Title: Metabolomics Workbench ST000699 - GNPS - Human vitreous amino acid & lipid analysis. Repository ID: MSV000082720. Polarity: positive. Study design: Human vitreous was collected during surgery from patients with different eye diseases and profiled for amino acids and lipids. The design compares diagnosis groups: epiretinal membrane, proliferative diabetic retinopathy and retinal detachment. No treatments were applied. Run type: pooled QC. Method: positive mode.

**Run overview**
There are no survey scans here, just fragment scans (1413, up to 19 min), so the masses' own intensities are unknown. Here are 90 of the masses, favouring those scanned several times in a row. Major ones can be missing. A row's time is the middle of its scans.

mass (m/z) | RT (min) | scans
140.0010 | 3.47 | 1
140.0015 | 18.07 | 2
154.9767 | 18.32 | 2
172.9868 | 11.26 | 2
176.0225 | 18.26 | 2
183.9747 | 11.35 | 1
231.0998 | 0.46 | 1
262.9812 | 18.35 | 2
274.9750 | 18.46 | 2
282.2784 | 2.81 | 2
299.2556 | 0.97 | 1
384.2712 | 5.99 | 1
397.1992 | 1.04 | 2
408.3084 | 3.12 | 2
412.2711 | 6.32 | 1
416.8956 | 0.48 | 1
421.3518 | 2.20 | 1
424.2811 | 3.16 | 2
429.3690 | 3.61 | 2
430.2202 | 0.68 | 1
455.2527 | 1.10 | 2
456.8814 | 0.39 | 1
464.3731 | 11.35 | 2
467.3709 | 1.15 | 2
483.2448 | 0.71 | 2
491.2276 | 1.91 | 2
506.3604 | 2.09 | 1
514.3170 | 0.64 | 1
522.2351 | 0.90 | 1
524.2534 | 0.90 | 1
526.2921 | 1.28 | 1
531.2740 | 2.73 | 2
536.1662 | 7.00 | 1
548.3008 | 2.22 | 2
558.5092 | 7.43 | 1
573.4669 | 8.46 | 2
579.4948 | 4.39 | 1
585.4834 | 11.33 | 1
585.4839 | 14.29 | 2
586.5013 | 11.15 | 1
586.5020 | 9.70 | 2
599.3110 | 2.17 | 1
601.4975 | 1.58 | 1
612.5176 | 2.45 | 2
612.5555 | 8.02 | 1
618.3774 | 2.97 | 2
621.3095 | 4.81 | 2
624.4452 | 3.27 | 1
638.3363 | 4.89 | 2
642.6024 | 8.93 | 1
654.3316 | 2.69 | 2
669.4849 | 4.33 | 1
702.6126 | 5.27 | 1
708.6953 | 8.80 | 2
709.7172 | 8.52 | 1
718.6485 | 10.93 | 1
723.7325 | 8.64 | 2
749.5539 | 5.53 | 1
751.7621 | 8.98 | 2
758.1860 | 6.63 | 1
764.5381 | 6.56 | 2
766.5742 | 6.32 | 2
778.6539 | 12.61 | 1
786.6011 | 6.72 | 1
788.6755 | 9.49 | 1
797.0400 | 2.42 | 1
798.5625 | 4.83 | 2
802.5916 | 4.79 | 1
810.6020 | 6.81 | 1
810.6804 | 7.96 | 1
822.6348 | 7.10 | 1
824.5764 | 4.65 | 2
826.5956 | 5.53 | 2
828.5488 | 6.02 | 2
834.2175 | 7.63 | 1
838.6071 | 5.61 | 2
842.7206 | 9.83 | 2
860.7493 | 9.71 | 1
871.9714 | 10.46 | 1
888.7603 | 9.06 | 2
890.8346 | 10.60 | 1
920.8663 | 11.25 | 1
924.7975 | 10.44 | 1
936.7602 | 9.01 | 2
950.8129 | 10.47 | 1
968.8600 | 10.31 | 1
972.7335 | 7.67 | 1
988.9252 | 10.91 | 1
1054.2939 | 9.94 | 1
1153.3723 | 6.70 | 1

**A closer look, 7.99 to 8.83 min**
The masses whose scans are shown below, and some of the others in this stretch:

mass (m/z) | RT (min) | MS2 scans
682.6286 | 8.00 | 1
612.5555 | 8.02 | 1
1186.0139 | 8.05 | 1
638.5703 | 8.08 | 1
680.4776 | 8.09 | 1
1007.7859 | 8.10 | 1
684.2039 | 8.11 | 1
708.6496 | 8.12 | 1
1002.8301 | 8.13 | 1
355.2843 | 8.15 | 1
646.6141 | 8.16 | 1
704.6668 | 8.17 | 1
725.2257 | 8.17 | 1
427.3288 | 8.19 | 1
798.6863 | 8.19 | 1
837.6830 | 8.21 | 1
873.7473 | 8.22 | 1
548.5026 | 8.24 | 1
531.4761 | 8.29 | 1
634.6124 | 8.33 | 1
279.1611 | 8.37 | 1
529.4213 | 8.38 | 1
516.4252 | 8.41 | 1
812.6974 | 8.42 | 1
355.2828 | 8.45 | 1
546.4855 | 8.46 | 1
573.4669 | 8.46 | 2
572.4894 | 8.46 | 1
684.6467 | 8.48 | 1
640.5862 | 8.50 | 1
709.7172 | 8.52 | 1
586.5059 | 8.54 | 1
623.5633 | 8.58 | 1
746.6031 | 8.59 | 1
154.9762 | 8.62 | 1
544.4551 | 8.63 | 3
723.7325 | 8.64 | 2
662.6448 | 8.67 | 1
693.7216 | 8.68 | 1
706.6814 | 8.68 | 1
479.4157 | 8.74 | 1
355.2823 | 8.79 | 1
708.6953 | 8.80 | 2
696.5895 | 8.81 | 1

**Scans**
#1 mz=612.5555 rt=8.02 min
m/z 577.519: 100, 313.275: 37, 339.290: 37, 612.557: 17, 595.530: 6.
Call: Level 3: DG 16:0_18:1 | C37H70O5 | [M+NH4]+.
Annotated peaks:
- 612.557: C37H74NO5+ (precursor)
- 595.530: C37H71O5+ (NH3 lost)
- 577.519: C37H69O4+ (H2O + NH3 lost)
- 339.290: C21H39O3+
- 313.275: C19H37O3+

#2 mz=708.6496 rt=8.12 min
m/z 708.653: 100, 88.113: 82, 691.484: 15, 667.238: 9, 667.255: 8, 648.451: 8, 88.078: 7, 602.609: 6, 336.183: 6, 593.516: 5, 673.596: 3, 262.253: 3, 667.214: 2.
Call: Tentative formulas, best first: C44H86NO5+, score 0.35. Low-mass fragments fit 88.113 C5H14N+.

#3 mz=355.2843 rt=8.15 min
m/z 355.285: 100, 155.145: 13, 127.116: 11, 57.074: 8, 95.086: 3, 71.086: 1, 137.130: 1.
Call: Composition C21H39O4+; not identified further. A better scan would help confirm this.

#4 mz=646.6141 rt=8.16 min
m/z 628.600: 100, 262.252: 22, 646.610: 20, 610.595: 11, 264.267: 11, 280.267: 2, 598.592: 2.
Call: Composition C42H80NO3+; not identified further. Confidence 0.99.
Annotated peaks:
- 646.610: C42H80NO3+ (precursor)
- 628.600: C42H78NO2+ (H2O lost)
- 610.595: C42H76NO+ (2 H2O lost)
- 262.252: C18H32N+

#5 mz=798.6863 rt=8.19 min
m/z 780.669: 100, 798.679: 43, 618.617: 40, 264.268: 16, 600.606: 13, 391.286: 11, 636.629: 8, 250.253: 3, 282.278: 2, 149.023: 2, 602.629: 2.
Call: Ion C47H92NO8+, likely [M+H]+ of C47H91NO8; structure open. Confidence 1.00.
Annotated peaks:
- 798.679: C47H92NO8+ (precursor)
- 780.669: C47H90NO7+ (H2O lost)
- 636.629: C41H82NO3+
- 618.617: C41H80NO2+
- 600.606: C41H78NO+
- 391.286: C24H39O4+
- 264.268: C18H34N+

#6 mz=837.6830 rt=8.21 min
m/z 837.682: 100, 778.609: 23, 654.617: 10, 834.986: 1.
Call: [M+Na]+ of SM 42:1;O2, C47H95N2O6P. Confidence 0.94.
Annotated peaks:
- 837.682: C47H95N2NaO6P+ (precursor)
- 778.609: C44H86NNaO6P+ (C3H9N lost)

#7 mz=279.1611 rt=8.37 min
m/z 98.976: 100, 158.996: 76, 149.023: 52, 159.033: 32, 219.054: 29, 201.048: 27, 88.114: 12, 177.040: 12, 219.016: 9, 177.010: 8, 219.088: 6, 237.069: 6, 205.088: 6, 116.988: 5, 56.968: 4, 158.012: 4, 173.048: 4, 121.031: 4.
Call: Reads as calcium adduct ion (CaC10H27N2O4+). Confidence 0.73.

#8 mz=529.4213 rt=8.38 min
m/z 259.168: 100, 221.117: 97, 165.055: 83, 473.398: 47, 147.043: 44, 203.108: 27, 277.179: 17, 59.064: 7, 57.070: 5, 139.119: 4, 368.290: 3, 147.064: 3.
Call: Tentative formulas, best first: C32H58NaO4+, score 0.10. Low-mass fragments fit 57.070 C4H9+.

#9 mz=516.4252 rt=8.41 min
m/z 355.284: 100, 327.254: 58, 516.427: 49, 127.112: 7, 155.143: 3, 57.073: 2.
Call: Ion C29H58NO6+, likely [M+NH4]+ of C29H54O6; structure open. Confidence 0.99. Likely class: Glycerolipids.
Annotated peaks:
- 516.427: C29H58NO6+ (precursor)
- 355.284: C21H39O4+
- 327.254: C19H35O4+
- 127.112: C8H15O+

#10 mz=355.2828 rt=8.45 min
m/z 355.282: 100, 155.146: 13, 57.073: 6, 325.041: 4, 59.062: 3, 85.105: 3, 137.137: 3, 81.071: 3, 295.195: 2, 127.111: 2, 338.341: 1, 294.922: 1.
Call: Best ion formula, uncertain: C21H39O4+. Possibly formed in the source.

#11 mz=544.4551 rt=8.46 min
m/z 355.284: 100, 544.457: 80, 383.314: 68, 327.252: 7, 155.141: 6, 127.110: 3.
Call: Ion C31H62NO6+, likely [M+NH4]+ of C31H58O6; structure open. Confidence 0.99.
Annotated peaks:
- 544.457: C31H62NO6+ (precursor)
- 383.314: C23H43O4+
- 355.284: C21H39O4+
- 327.252: C19H35O4+

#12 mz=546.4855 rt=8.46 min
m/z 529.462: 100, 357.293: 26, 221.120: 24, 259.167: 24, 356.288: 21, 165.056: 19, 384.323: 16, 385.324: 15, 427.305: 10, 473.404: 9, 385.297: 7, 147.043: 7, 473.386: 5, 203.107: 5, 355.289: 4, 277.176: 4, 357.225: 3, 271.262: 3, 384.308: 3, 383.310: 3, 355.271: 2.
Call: Best ion formula, uncertain: C35H64NO3+. Another ion of the same compound would help confirm this.

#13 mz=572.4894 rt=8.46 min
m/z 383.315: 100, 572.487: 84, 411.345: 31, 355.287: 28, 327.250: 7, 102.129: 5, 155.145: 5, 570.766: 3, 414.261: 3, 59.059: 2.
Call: Level 3: TG 30:0 | C33H62O6 | [M+NH4]+.
Annotated peaks:
- 572.487: C33H66NO6+ (precursor)
- 411.345: C25H47O4+
- 383.315: C23H43O4+
- 355.287: C21H39O4+

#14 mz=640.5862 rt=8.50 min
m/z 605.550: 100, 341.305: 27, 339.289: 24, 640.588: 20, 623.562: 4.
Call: DG 18:0_18:1, C39H74O5, [M+NH4]+; diacylglycerol by its class-specific fragments.
Annotated peaks:
- 640.588: C39H78NO5+ (precursor)
- 623.562: C39H75O5+ (NH3 lost)
- 605.550: C39H73O4+ (H2O + NH3 lost)
- 341.305: C21H41O3+
- 339.289: C21H39O3+

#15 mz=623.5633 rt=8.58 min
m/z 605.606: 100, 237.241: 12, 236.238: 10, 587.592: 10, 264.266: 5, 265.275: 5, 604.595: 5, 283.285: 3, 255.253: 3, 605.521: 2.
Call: Elutes with scan 14, and together they fit one molecule, C39H74O5, as [M+NH4]+ there and [M+H]+ here. The ion is then C39H75O5+.

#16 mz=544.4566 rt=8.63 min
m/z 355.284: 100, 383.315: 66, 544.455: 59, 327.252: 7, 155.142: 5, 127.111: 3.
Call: Ion C31H62NO6+, likely [M+NH4]+ of C31H58O6; structure open. Confidence 0.99.
Annotated peaks:
- 544.455: C31H62NO6+ (precursor)
- 383.315: C23H43O4+
- 355.284: C21H39O4+
- 327.252: C19H35O4+
- 155.142: C10H19O+

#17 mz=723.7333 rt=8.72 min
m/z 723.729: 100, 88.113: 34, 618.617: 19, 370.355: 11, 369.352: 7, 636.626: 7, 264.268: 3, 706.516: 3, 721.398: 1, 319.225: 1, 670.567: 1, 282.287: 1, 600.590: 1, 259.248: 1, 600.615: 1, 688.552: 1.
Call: Tentative formulas, best first: C46H95N2O3+, score 0.50. Low-mass fragments fit 88.113 C5H14N+.

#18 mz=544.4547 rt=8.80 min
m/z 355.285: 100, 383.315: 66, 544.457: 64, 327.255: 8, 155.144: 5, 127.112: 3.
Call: Ion C31H62NO6+, likely [M+NH4]+ of C31H58O6; structure open. Confidence 0.99.
Annotated peaks:
- 544.457: C31H62NO6+ (precursor)
- 383.315: C23H43O4+
- 355.285: C21H39O4+
- 327.255: C19H35O4+
- 155.144: C10H19O+

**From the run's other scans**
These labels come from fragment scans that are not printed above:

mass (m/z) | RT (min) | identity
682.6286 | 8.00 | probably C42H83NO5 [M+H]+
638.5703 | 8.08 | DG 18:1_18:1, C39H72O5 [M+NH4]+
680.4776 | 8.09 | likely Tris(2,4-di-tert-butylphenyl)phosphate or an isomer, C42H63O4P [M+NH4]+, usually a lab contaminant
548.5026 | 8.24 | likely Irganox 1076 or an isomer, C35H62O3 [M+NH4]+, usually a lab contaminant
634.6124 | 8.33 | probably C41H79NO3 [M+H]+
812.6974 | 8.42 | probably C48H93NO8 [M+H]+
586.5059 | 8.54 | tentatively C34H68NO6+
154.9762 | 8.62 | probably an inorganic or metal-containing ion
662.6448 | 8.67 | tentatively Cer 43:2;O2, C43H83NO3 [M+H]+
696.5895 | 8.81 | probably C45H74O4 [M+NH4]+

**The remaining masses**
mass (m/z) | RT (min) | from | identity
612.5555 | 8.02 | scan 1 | DG 16:0_18:1, C37H70O5 [M+NH4]+
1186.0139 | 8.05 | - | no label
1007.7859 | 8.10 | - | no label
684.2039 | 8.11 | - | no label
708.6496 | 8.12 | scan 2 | no label
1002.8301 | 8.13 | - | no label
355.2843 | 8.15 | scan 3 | probably C21H39O4+
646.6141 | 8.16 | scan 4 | C42H80NO3+
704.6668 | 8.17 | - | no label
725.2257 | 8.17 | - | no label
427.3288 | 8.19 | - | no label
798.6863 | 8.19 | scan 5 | probably C47H91NO8 [M+H]+
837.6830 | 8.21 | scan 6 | SM 42:1;O2, C47H95N2O6P [M+Na]+
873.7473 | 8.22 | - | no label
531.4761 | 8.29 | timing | probably [M+H]+ of the molecule that gives 548.5026 (likely Irganox 1076 or an isomer), usually a lab contaminant
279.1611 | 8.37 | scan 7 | probably a calcium adduct ion
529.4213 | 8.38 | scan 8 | no label
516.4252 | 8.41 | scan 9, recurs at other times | probably C29H54O6 [M+NH4]+ (perhaps background, or a peak's tail)
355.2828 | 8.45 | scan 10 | tentatively C21H39O4+
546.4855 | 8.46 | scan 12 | tentatively C35H64NO3+
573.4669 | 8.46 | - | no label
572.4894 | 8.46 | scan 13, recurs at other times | TG 30:0, C33H62O6 [M+NH4]+ (perhaps background, or a peak's tail)
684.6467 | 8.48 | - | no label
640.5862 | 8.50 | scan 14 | DG 18:0_18:1, C39H74O5 [M+NH4]+
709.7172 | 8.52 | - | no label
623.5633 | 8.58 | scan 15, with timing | probably [M+H]+ of the molecule that gives 640.5862 (DG 18:0_18:1)
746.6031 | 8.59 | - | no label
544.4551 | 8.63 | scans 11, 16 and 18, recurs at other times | probably C31H58O6 [M+NH4]+ (perhaps background, or a peak's tail)
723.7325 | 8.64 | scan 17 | no label
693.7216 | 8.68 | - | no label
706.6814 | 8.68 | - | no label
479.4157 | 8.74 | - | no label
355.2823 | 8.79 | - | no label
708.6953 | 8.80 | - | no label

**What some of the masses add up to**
- At 8.24 min, 2 masses probably come from one molecule, likely Irganox 1076 or an isomer (C35H62O3), usually a lab contaminant: 548.5026 [M+NH4]+ and 531.4761 [M+H]+.
- At 8.50 min, 2 masses probably come from one molecule, DG 18:0_18:1 (C39H74O5): 640.5862 [M+NH4]+ and 623.5633 [M+H]+.